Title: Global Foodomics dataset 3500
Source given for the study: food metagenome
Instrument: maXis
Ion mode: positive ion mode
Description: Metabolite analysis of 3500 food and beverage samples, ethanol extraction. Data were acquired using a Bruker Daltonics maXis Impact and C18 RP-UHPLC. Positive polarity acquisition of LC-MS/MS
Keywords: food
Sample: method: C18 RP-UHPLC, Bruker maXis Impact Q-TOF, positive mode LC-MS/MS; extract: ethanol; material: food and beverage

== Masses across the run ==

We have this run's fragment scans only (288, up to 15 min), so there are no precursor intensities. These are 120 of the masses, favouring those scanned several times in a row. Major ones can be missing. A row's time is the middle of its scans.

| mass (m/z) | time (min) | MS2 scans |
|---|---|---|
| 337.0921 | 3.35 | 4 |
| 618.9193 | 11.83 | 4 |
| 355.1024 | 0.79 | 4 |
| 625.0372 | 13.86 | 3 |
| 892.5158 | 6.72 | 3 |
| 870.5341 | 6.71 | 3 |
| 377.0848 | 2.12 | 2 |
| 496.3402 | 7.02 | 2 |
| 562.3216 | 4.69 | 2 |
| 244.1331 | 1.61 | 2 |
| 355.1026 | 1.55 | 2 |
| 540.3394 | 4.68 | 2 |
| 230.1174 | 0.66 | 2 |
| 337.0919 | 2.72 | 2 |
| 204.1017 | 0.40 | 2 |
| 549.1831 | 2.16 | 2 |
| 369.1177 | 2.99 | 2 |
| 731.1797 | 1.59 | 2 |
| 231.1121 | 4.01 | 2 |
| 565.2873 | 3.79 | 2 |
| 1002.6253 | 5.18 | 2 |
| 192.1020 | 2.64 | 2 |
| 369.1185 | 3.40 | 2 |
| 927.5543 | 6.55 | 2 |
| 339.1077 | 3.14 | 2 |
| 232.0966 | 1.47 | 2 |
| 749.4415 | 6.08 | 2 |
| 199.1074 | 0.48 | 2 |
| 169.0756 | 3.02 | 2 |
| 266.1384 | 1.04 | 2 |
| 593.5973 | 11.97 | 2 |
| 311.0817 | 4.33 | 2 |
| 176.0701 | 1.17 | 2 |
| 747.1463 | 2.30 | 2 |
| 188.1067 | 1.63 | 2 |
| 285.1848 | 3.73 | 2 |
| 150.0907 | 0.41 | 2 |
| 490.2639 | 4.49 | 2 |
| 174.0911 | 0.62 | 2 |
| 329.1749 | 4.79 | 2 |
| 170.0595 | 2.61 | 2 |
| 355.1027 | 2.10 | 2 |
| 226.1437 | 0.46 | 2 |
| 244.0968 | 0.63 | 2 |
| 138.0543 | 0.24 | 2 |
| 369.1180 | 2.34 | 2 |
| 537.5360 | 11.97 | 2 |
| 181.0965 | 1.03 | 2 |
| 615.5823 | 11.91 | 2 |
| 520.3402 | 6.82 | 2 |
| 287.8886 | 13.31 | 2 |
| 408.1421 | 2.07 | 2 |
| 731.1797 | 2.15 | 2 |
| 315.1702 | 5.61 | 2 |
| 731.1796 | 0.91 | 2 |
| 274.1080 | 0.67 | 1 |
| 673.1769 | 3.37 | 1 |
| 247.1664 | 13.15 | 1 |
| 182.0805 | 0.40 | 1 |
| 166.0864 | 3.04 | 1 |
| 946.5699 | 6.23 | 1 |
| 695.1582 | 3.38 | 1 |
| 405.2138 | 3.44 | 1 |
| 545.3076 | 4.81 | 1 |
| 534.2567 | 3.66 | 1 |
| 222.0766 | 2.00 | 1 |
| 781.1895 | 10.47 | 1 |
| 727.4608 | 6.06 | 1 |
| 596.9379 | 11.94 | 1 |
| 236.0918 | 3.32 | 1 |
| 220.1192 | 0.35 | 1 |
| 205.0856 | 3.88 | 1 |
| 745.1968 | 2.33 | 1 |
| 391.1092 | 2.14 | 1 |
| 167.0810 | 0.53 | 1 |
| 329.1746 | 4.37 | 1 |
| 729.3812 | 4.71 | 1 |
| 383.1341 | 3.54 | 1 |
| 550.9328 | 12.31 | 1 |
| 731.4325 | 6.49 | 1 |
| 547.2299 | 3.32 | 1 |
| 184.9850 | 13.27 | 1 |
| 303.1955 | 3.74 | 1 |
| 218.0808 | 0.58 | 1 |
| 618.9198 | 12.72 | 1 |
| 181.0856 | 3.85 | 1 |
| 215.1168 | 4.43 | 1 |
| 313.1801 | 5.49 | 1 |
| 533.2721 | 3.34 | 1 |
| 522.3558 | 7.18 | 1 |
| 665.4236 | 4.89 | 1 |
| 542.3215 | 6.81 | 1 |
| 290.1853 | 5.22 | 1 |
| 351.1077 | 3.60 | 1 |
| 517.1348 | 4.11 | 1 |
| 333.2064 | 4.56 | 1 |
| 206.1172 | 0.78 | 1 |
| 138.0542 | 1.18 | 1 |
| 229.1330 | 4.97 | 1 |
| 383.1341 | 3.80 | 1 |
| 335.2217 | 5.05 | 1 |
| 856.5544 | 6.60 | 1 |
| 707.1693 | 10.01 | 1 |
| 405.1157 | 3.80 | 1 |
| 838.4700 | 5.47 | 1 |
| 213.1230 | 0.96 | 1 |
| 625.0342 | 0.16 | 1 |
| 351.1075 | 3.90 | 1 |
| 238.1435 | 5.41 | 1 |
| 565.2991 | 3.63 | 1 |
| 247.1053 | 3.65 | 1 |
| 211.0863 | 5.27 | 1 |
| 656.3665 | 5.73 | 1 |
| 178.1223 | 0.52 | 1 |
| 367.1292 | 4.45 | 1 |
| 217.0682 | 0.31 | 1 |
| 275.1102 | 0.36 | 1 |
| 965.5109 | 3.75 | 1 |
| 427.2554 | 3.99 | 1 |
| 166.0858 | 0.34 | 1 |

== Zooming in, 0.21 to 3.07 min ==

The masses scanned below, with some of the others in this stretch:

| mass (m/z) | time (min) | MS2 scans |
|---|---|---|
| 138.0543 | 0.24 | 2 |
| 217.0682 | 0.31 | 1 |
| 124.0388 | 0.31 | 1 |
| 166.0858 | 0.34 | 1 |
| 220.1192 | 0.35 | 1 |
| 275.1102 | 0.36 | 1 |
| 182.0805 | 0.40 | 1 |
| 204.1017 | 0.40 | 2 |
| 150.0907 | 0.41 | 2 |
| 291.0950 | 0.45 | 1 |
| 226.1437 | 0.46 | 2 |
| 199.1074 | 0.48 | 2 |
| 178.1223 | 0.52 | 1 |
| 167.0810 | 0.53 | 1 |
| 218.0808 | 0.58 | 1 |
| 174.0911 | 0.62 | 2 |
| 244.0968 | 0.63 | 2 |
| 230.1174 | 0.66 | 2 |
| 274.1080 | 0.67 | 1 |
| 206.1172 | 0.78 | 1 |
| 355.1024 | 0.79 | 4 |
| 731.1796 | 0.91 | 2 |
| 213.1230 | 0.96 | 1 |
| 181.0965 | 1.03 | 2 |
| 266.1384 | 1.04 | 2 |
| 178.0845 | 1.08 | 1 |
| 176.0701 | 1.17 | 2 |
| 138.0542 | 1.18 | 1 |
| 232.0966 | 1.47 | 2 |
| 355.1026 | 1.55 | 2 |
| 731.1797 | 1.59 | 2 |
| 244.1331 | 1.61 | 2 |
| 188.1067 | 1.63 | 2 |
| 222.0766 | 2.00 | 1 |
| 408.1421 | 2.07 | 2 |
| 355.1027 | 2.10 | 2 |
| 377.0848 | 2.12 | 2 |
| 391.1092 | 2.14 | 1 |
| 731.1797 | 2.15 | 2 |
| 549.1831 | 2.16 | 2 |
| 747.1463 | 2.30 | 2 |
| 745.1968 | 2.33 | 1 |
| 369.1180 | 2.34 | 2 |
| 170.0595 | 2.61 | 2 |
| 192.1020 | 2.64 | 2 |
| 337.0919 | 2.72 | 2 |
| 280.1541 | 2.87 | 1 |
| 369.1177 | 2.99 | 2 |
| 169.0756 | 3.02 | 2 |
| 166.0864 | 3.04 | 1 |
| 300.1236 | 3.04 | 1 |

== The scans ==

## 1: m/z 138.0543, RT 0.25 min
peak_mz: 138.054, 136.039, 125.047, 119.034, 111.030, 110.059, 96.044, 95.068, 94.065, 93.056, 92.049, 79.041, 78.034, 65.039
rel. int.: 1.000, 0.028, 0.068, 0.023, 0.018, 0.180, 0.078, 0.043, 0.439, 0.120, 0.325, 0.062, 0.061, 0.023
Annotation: The ion is C7H8NO2+. Confidence 1.00. Likely class: Pyridines and derivatives.
Peaks:
  m/z 65.039 C5H5+ (C2H3NO2 lost)
  m/z 78.034 C5H4N+ (C2H4O2 lost)
  m/z 79.041 C5H5N+•
  m/z 92.049 C6H6N+ (CH2O2 lost)
  m/z 93.056 C6H7N+•
  m/z 94.065 C6H8N+ (CO2 lost)
  m/z 96.044 C5H6NO+ (C2H2O lost)
  m/z 110.059 C6H8NO+ (CO lost)
  m/z 125.047 C6H7NO2+•
  m/z 138.054 precursor

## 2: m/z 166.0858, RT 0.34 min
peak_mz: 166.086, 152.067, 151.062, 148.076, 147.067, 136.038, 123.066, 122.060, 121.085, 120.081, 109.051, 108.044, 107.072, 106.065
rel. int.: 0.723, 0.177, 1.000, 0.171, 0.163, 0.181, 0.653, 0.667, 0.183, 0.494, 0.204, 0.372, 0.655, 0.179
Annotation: Ion C9H12NO2+, likely [M+H]+ of C9H11NO2; structure open. Confidence 0.77.
Peaks:
  m/z 106.065 C7H8N+ (C2H4O2 lost)
  m/z 107.072 C7H9N+•
  m/z 108.044 C6H6NO+ (C3H6O lost)
  m/z 109.051 C6H7NO+•
  m/z 120.081 C8H10N+ (CH2O2 lost)
  m/z 122.060 C7H8NO+ (C2H4O lost)
  m/z 123.066 C7H9NO+•
  m/z 136.038 C7H6NO2+ (C2H6 lost)
  m/z 147.067 C9H9NO+•
  m/z 148.076 C9H10NO+ (H2O lost)
  m/z 151.062 C8H9NO2+•
  m/z 166.086 precursor

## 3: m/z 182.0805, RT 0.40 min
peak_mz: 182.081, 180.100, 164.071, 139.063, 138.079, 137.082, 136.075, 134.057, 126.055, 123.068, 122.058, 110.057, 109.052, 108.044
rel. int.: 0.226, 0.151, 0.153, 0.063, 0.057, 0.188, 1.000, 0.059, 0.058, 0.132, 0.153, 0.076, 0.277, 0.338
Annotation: Ion C9H12NO3+, likely [M+H]+ of C9H11NO3; structure open. Confidence 0.94.
Peaks:
  m/z 108.044 C6H6NO+ (C3H6O2 lost)
  m/z 109.052 C6H7NO+•
  m/z 123.068 C7H9NO+•
  m/z 126.055 C6H8NO2+ (C3H4O lost)
  m/z 136.075 C8H10NO+ (CH2O2 lost)
  m/z 164.071 C9H10NO2+ (H2O lost)
  m/z 182.081 precursor

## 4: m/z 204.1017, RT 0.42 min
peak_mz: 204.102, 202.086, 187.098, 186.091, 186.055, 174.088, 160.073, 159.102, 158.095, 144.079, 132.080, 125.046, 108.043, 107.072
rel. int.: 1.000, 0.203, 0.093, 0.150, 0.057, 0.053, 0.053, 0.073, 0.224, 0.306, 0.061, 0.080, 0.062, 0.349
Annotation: The ion is C12H14NO2+. Confidence 0.99.
Peaks:
  m/z 107.072 C7H9N+•
  m/z 108.043 C6H6NO+ (C6H8O lost)
  m/z 125.046 C6H7NO2+•
  m/z 132.080 C9H10N+ (C3H4O2 lost)
  m/z 144.079 C10H10N+ (C2H4O2 lost)
  m/z 158.095 C11H12N+ (CH2O2 lost)
  m/z 186.091 C12H12NO+ (H2O lost)
  m/z 187.098 C12H13NO+•
  m/z 204.102 precursor

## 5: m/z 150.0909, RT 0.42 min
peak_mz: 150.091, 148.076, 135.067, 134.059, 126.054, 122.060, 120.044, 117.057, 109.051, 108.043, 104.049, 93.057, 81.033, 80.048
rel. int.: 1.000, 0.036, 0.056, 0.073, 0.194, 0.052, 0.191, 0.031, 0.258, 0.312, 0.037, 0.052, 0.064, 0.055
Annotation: The ion is C9H12NO+. Confidence 0.99.
Peaks:
  m/z 81.033 C5H5O+ (C4H7N lost)
  m/z 93.057 C6H7N+•
  m/z 104.049 C7H6N+ (C2H6O lost)
  m/z 108.043 C6H6NO+ (C3H6 lost)
  m/z 109.051 C6H7NO+•
  m/z 117.057 C8H7N+•
  m/z 120.044 C7H6NO+ (C2H6 lost)
  m/z 122.060 C7H8NO+ (C2H4 lost)
  m/z 134.059 C8H8NO+ (CH4 lost)
  m/z 135.067 C8H9NO+•
  m/z 150.091 precursor

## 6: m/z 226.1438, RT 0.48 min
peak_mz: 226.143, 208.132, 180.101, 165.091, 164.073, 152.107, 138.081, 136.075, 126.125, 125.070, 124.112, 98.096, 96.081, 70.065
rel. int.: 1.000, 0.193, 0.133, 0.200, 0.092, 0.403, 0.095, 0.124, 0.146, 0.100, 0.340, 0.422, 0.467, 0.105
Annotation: The ion is C12H20NO3+. Confidence 0.97.
Peaks:
  m/z 70.065 C4H8N+
  m/z 96.081 C6H10N+
  m/z 98.096 C6H12N+
  m/z 124.112 C8H14N+
  m/z 136.075 C8H10NO+ (C4H10O2 lost)
  m/z 152.107 C9H14NO+ (C3H6O2 lost)
  m/z 165.091 C10H13O2+ (C2H7NO lost)
  m/z 180.101 C10H14NO2+ (C2H6O lost)
  m/z 208.132 C12H18NO2+ (H2O lost)
  m/z 226.143 precursor

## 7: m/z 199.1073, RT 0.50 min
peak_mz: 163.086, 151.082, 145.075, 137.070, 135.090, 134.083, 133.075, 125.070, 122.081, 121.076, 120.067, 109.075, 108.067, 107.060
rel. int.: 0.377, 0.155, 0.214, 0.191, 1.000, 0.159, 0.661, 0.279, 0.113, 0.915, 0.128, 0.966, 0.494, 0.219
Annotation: Ion C9H15N2O3+, likely [M+H]+ of C9H14N2O3; structure open. Confidence 0.99. Likely class: Diazines.
Ranked candidates for C9H14N2O3 [M+H]+:
  2-Methyl-3-(2',3',4'-trihydroxybutyl)pyrazine, Cc1nccnc1CC(O)C(O)CO 36%
  4-(6-methylpyrazin-2-yl)butane-1,2,3-triol, Cc1cncc(CC(O)C(O)CO)n1 17%
  none of these 47%
Peaks:
  m/z 107.060 C6H7N2+ (C3H8O3 lost)
  m/z 108.067 C6H8N2+•
  m/z 109.075 C6H9N2+ (C3H6O3 lost)
  m/z 120.067 C7H8N2+•
  m/z 121.076 C7H9N2+ (C2H6O3 lost)
  m/z 125.070 C6H9N2O+ (C3H6O2 lost)
  m/z 133.075 C8H9N2+
  m/z 134.083 C8H10N2+•
  m/z 135.090 C8H11N2+ (CH2O2 + H2O lost)
  m/z 137.070 C7H9N2O+ (C2H6O2 lost)
  m/z 145.075 C9H9N2+ (3 H2O lost)
  m/z 163.086 C9H11N2O+ (2 H2O lost)

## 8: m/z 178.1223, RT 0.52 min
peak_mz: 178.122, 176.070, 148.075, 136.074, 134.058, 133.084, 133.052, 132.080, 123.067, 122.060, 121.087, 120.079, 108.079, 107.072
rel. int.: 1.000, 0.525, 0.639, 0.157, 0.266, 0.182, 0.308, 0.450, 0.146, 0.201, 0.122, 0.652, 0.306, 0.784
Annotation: Ion C11H16NO+, likely [M+H]+ of C11H15NO; structure open. Confidence 0.91.
Peaks:
  m/z 107.072 C7H9N+•
  m/z 108.079 C7H10N+ (C4H6O lost)
  m/z 120.079 C8H10N+ (C3H6O lost)
  m/z 122.060 C7H8NO+ (C4H8 lost)
  m/z 123.067 C7H9NO+•
  m/z 132.080 C9H10N+ (C2H6O lost)
  m/z 134.058 C8H8NO+ (C3H8 lost)
  m/z 148.075 C9H10NO+ (C2H6 lost)
  m/z 178.122 precursor

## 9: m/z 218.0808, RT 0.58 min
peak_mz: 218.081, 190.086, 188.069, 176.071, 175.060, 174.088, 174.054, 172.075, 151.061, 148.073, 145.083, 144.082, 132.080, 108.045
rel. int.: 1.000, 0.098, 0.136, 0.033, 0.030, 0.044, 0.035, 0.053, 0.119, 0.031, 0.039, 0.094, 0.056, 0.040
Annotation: The ion is C12H12NO3+. Confidence 0.98.
Ranked candidates for C12H11NO3 [M+H]+:
  N-(1,3-benzodioxol-5-yl)pent-4-ynamide, C#CCCC(=O)Nc1ccc2c(c1)OCO2 50%
  none of these 50%
Peaks:
  m/z 132.080 C9H10N+ (C3H2O3 lost)
  m/z 151.061 C8H9NO2+•
  m/z 172.075 C11H10NO+ (CH2O2 lost)
  m/z 174.054 C10H8NO2+ (C2H4O lost)
  m/z 176.071 C10H10NO2+ (C2H2O lost)
  m/z 188.069 C11H10NO2+ (CH2O lost)
  m/z 190.086 C11H12NO2+ (CO lost)
  m/z 218.081 precursor

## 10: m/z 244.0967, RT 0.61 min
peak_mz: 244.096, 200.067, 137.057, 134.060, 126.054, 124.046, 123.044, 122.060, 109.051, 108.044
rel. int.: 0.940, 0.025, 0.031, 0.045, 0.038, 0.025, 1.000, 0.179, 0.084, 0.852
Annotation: Ion C14H14NO3+, likely [M+H]+ of C14H13NO3; structure open. Confidence 0.82.
Peaks:
  m/z 108.044 C6H6NO+
  m/z 122.060 C7H8NO+
  m/z 123.044 C7H7O2+
  m/z 134.060 C8H8NO+
  m/z 244.096 precursor

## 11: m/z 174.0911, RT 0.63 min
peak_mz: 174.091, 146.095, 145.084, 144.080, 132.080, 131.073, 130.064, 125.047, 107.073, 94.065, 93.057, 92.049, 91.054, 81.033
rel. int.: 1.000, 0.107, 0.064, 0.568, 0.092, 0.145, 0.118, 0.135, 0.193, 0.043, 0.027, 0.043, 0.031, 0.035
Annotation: The ion is C11H12NO+. Possibly formed in the source. Confidence 0.99.
Peaks:
  m/z 81.033 C5H5O+ (C6H7N lost)
  m/z 91.054 C7H7+ (C4H5NO lost)
  m/z 92.049 C6H6N+ (C5H6O lost)
  m/z 94.065 C6H8N+ (C5H4O lost)
  m/z 107.073 C7H9N+•
  m/z 130.064 C9H8N+ (C2H4O lost)
  m/z 131.073 C9H9N+•
  m/z 132.080 C9H10N+ (C2H2O lost)
  m/z 144.080 C10H10N+ (CH2O lost)
  m/z 146.095 C10H12N+ (CO lost)
  m/z 174.091 precursor

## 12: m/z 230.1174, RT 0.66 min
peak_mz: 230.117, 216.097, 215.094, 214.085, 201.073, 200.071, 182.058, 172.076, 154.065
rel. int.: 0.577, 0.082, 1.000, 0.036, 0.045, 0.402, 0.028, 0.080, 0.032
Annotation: Ion C14H16NO2+, likely [M+H]+ of C14H15NO2; structure open. Confidence 0.98.
Peaks:
  m/z 172.076 C11H10NO+ (C3H6O lost)
  m/z 200.071 C12H10NO2+ (C2H6 lost)
  m/z 215.094 C13H13NO2+•
  m/z 230.117 precursor

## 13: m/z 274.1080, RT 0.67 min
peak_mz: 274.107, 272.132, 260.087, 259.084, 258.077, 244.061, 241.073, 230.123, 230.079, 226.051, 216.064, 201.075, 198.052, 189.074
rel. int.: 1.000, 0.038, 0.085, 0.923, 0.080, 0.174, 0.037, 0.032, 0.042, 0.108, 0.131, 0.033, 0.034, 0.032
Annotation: Ion C15H16NO4+, likely [M+H]+ of C15H15NO4; structure open. Confidence 0.97.
Peaks:
  m/z 216.064 C12H10NO3+ (C3H6O lost)
  m/z 230.079 C13H12NO3+ (C2H4O lost)
  m/z 244.061 C13H10NO4+ (C2H6 lost)
  m/z 259.084 C14H13NO4+•
  m/z 274.107 precursor

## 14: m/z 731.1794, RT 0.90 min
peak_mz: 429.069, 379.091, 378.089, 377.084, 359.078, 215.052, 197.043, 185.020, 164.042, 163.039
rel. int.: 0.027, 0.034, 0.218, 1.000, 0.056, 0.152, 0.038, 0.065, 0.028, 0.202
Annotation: The ion is C32H36NaO18+. Confidence 1.00. Likely class: Organooxygen compounds.
Peaks:
  m/z 163.039 C9H7O3+
  m/z 185.020 C9H6NaO3+
  m/z 215.052 C7H12NaO6+

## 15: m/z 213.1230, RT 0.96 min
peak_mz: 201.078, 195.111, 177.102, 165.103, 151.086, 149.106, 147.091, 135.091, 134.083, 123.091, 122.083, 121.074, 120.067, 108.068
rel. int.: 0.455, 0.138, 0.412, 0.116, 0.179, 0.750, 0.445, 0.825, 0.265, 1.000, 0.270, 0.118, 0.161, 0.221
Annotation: Ion C10H17N2O3+, likely [M+H]+ of C10H16N2O3; structure open. Confidence 0.94. Likely class: Diazines.
Peaks:
  m/z 108.068 C6H8N2+•
  m/z 120.067 C7H8N2+•
  m/z 122.083 C7H10N2+•
  m/z 123.091 C7H11N2+ (C3H6O3 lost)
  m/z 134.083 C8H10N2+•
  m/z 135.091 C8H11N2+ (C2H6O3 lost)
  m/z 147.091 C9H11N2+
  m/z 149.106 C9H13N2+ (CH2O2 + H2O lost)
  m/z 151.086 C8H11N2O+ (C2H6O2 lost)
  m/z 165.103 C9H13N2O+ (CH4O2 lost)
  m/z 177.102 C10H13N2O+ (2 H2O lost)
  m/z 195.111 C10H15N2O2+ (H2O lost)

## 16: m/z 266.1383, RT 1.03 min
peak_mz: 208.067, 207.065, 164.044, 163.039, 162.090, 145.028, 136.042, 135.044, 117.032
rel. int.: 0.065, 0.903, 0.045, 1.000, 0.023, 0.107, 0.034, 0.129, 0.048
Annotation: C14H20NO4, seen as [M]+. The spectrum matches Caffeoylcholine, C[N+](C)(C)CCOC(=O)C=Cc1ccc(O)c(O)c1 (MSI level 2).
Peaks:
  m/z 135.044 C8H7O2+
  m/z 145.028 C9H5O2+
  m/z 163.039 C9H7O3+ caffeoyl acylium
  m/z 207.065 C11H11O4+ (C3H9N lost)

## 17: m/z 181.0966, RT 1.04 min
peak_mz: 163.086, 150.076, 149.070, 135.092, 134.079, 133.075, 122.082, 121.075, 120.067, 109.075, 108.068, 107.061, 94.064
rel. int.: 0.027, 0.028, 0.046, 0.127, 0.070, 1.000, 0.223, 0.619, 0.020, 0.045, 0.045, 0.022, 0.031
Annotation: The ion is C9H13N2O2+. Confidence 1.00.
Peaks:
  m/z 109.075 C6H9N2+ (C3H4O2 lost)
  m/z 121.075 C7H9N2+ (C2H4O2 lost)
  m/z 122.082 C7H10N2+•
  m/z 133.075 C8H9N2+ (CH4O2 lost)
  m/z 135.092 C8H11N2+ (CH2O2 lost)
  m/z 149.070 C8H9N2O+ (CH4O lost)

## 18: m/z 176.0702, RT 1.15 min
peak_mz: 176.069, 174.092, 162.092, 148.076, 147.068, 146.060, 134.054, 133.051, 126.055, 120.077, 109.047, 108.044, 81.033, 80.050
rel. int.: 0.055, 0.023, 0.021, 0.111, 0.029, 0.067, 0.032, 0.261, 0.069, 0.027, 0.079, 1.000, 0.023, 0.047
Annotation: The ion is C10H10NO2+. Confidence 1.00.
Peaks:
  m/z 80.050 C5H6N+ (C5H4O2 lost)
  m/z 108.044 C6H6NO+ (C4H4O lost)
  m/z 126.055 C6H8NO2+ (C4H2 lost)
  m/z 133.051 C8H7NO+•
  m/z 146.060 C9H8NO+ (CH2O lost)
  m/z 148.076 C9H10NO+ (CO lost)
  m/z 176.069 precursor

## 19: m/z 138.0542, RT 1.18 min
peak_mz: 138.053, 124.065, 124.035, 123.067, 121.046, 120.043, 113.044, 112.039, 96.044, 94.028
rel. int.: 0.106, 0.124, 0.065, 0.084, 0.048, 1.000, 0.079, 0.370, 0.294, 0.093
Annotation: The ion is C7H8NO2+. Confidence 1.00.
Peaks:
  m/z 94.028 C5H4NO+ (C2H4O lost)
  m/z 96.044 C5H6NO+ (C2H2O lost)
  m/z 112.039 C5H6NO2+ (C2H2 lost)
  m/z 120.043 C7H6NO+ (H2O lost)
  m/z 138.053 precursor

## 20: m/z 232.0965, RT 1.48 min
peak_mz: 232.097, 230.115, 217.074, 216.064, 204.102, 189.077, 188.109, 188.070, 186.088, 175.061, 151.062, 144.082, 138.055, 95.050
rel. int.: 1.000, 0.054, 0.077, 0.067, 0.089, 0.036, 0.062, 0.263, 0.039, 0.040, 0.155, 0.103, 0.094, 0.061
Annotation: The ion is C13H14NO3+. Confidence 0.99.
Peaks:
  m/z 95.050 C6H7O+
  m/z 138.055 C7H8NO2+ (C6H6O lost)
  m/z 151.062 C8H9NO2+•
  m/z 188.070 C11H10NO2+ (C2H4O lost)
  m/z 189.077 C11H11NO2+•
  m/z 204.102 C12H14NO2+ (CO lost)
  m/z 216.064 C12H10NO3+ (CH4 lost)
  m/z 232.097 precursor

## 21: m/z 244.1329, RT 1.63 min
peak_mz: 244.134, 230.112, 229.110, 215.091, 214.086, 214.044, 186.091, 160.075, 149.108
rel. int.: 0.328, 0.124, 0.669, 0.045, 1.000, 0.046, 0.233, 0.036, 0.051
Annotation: Ion C15H18NO2+, likely [M+H]+ of C15H17NO2; structure open. Confidence 0.90.
Ranked candidates for C15H17NO2 [M+H]+:
  5,8-dimethoxy-1,2,3,4-tetrahydroacridine, COc1ccc(OC)c2nc3c(cc12)CCCC3 13%
  none of these 87%
Peaks:
  m/z 186.091 C12H12NO+ (C3H6O lost)
  m/z 214.086 C13H12NO2+ (C2H6 lost)
  m/z 229.110 C14H15NO2+•
  m/z 244.134 precursor

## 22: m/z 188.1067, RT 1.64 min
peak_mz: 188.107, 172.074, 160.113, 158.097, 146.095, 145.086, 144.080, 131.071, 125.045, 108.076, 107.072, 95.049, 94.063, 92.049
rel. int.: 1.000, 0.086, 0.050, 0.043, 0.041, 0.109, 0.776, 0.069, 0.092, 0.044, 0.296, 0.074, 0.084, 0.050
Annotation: The ion is C12H14NO+. Confidence 0.95. Likely class: Pyridines and derivatives.
Peaks:
  m/z 92.049 C6H6N+ (C6H8O lost)
  m/z 95.049 C6H7O+ (C6H7N lost)
  m/z 107.072 C7H9N+•
  m/z 144.080 C10H10N+ (C2H4O lost)
  m/z 146.095 C10H12N+ (C2H2O lost)
  m/z 158.097 C11H12N+ (CH2O lost)
  m/z 188.107 precursor

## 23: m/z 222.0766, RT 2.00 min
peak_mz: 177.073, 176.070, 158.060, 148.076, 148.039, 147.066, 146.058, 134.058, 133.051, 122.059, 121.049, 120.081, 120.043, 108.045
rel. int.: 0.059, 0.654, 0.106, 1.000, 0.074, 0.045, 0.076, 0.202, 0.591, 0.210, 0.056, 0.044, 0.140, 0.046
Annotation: Ion C11H12NO4+, likely [M+H]+ of C11H11NO4; structure open. Confidence 0.98.
Ranked candidates for C11H11NO4 [M+H]+:
  1-(4-hydroxyphenyl)-5-oxopyrrolidine-2-carboxylic acid, O=C(O)C1CCC(=O)N1c1ccc(O)cc1 31%
  O=C(O)C1CCc2ccc(O)cc2NC1=O 7%
  O=C1CCC(C(=O)O)c2cc(O)ccc2N1 4%
  O=C1CCC(C(=O)O)Nc2ccc(O)cc21 (in silico) 3%
  none of these 55%
Peaks:
  m/z 108.045 C6H6NO+
  m/z 120.043 C7H6NO+
  m/z 120.081 C8H10N+
  m/z 122.059 C7H8NO+
  m/z 133.051 C8H7NO+•
  m/z 146.058 C9H8NO+ (C2H4O3 lost)
  m/z 148.039 C8H6NO2+ (C3H6O2 lost)
  m/z 148.076 C9H10NO+ (C2H2O3 lost)
  m/z 158.060 C10H8NO+ (CH2O2 + H2O lost)
  m/z 176.070 C10H10NO2+ (CH2O2 lost)

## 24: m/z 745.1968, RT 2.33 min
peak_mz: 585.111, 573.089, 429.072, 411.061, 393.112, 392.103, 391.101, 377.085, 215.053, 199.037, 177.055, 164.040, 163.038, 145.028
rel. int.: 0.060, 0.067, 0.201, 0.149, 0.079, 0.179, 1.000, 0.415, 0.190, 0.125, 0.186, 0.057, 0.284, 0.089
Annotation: Ion C33H38NaO18+, likely [M+Na]+ of C33H38O18; structure open. Confidence 0.89. Likely class: Organooxygen compounds.
Peaks:
  m/z 145.028 C9H5O2+
  m/z 163.038 C9H7O3+
  m/z 411.061 C10H19O17+
  m/z 573.089 C26H21O15+

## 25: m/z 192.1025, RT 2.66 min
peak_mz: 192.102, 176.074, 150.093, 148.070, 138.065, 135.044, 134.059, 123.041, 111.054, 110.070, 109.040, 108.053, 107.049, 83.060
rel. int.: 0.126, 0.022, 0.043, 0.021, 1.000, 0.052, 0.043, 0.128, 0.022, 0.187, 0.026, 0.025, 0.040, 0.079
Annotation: The ion is C11H14NO2+. This scan alone may not settle the call. Some main peaks are unassigned, so the spectrum may be mixed.

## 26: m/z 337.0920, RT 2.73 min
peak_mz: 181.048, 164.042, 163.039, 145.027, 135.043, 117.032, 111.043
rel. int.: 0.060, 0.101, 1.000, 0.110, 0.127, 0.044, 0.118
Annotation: Ion C16H17O8+, likely [M+H]+ of C16H16O8; structure open. Confidence 0.81. Likely class: Cinnamic acids and derivatives.
Ranked candidates for C16H16O8 [M+H]+:
  Dactylifric acid, O=C(C=Cc1ccc(O)c(O)c1)OC1C=C(C(=O)O)CC(O)C1O 14%
  3-Caffeoylquinic acid lactone, O=C(C=Cc1ccc(O)c(O)c1)OC1CC2(O)CC(OC2=O)C1O 9%
  4-o-caffeoylshikimic acid, O=C(C=Cc1ccc(O)c(O)c1)OC1C(O)C=C(C(=O)O)CC1O 7%
  O=C(C=Cc1ccc(O)c(O)c1)OC12CC(O)C(O)C(C1)OC2=O 5%
  none of these 65%
Peaks:
  m/z 111.043 C6H7O2+
  m/z 117.032 C8H5O+
  m/z 135.043 C8H7O2+
  m/z 145.027 C9H5O2+
  m/z 163.039 C9H7O3+
  m/z 181.048 C9H9O4+

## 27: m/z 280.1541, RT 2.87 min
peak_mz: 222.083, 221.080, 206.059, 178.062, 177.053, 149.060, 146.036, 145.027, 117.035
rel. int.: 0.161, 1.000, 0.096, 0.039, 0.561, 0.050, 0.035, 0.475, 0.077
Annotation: Likely Feruloylcholine, COc1cc(C=CC(=O)OCC[N+](C)(C)C)ccc1O (C15H22NO4, [M]+). Confidence 0.77. Likely class: Cinnamic acids and derivatives.
Ranked candidates for C15H22NO4 [M]+:
  Feruloylcholine, COc1cc(C=CC(=O)OCC[N+](C)(C)C)ccc1O 77%
  COc1ccc(C=CC(=O)OCC[N+](C)(C)C)cc1O 5%
  none of these 18%
Peaks:
  m/z 145.027 C9H5O2+
  m/z 149.060 C9H9O2+
  m/z 177.053 C10H9O3+ feruloyl acylium
  m/z 221.080 C12H13O4+ (C3H9N lost)

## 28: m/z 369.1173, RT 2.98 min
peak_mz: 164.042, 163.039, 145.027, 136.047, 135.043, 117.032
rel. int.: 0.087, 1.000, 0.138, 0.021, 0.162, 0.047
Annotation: Ion C17H21O9+, likely [M+H]+ of C17H20O9; structure open. Confidence 0.99. Likely class: Cinnamic acids and derivatives.
Peaks:
  m/z 117.032 C8H5O+
  m/z 135.043 C8H7O2+
  m/z 145.027 C9H5O2+
  m/z 163.039 C9H7O3+

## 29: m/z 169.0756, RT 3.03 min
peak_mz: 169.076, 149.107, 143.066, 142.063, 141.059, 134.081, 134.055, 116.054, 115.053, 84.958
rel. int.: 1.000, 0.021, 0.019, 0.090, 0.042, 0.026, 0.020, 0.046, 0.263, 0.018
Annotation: Ion C11H9N2+, likely [M+H]+ of C11H8N2; structure open. This scan alone may not settle the call. Confidence 0.93.
Ranked candidates for C11H8N2 [M+H]+:
  Norharman, c1ccc2c(c1)[nH]c1cnccc12 6%
  Carboline, c1ccc2c(c1)[nH]c1ncccc12 4%
  none of these 90%
Peaks:
  m/z 115.053 C9H7+ (C2H2N2 lost)
  m/z 169.076 precursor

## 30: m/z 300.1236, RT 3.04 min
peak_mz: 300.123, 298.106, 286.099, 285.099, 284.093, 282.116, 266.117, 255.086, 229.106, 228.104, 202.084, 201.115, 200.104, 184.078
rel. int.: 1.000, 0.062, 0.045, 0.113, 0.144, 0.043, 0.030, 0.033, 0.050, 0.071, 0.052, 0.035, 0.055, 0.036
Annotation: Ion formula probably C17H18NO4+. This scan alone may not settle the call.

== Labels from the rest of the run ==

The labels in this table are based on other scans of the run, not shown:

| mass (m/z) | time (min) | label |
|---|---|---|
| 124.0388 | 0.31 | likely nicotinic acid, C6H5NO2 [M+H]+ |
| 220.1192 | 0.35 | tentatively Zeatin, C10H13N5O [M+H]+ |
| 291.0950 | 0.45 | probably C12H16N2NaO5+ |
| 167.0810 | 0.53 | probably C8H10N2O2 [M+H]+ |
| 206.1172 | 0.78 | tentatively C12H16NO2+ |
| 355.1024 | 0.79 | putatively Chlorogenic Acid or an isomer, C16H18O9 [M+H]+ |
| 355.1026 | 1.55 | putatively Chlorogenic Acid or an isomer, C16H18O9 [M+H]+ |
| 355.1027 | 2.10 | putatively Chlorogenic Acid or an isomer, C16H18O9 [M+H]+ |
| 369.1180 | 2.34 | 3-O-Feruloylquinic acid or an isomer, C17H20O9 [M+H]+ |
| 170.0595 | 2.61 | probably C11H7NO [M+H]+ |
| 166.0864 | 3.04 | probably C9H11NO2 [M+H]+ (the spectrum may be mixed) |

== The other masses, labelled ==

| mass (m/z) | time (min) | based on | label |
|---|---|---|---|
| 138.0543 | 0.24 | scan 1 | C7H8NO2+ |
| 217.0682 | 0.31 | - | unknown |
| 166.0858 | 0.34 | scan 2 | probably C9H11NO2 [M+H]+ |
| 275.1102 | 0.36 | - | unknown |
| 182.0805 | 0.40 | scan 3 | probably C9H11NO3 [M+H]+ |
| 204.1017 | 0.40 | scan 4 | C12H14NO2+ |
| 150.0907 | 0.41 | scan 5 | C9H12NO+ |
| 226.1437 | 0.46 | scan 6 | C12H20NO3+ |
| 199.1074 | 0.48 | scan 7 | probably C9H14N2O3 [M+H]+ |
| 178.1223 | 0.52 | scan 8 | probably C11H15NO [M+H]+ |
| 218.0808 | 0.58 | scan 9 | C12H12NO3+ |
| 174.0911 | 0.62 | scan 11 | C11H12NO+ |
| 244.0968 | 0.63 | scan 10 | probably C14H13NO3 [M+H]+ |
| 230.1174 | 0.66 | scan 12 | probably C14H15NO2 [M+H]+ |
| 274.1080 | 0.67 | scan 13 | probably C15H15NO4 [M+H]+ |
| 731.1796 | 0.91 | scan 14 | C32H36NaO18+ |
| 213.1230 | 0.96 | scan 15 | probably C10H16N2O3 [M+H]+ |
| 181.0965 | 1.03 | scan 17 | C9H13N2O2+ |
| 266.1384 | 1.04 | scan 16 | putatively Caffeoylcholine, C14H20NO4 [M]+ |
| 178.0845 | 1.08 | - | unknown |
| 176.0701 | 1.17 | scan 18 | C10H10NO2+ |
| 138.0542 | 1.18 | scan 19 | C7H8NO2+ |
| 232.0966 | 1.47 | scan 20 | C13H14NO3+ |
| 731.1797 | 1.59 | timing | probably [2M+Na]+ of the molecule that gives 355.1026 (putatively Chlorogenic Acid or an isomer) |
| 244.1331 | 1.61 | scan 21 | probably C15H17NO2 [M+H]+ |
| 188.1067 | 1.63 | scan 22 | C12H14NO+ |
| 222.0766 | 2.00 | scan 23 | probably C11H11NO4 [M+H]+ |
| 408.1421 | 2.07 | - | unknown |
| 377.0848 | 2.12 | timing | probably [M+Na]+ of the molecule that gives 355.1027 (putatively Chlorogenic Acid or an isomer) |
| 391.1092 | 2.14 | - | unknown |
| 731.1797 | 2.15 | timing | probably [2M+Na]+ of the molecule that gives 355.1027 (putatively Chlorogenic Acid or an isomer) |
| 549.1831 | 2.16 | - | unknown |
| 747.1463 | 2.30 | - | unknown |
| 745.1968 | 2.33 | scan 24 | probably C33H38O18 [M+Na]+ |
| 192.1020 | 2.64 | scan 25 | probably C11H14NO2+ (the spectrum may be mixed) |
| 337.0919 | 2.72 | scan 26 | probably C16H16O8 [M+H]+ |
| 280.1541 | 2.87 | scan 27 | likely Feruloylcholine, C15H22NO4 [M]+ |
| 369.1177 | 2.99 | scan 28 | probably C17H20O9 [M+H]+ |
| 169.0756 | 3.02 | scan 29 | probably C11H8N2 [M+H]+ |
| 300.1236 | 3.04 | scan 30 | tentatively C17H18NO4+ |

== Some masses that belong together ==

- At 1.55 min, 2 masses probably come from one molecule, putatively Chlorogenic Acid or an isomer (C16H18O9): 355.1026 [M+H]+ and 731.1797 [2M+Na]+.
- At 2.10 min, 3 masses probably come from one molecule, putatively Chlorogenic Acid or an isomer (C16H18O9): 355.1027 [M+H]+, 377.0848 [M+Na]+ and 731.1797 [2M+Na]+.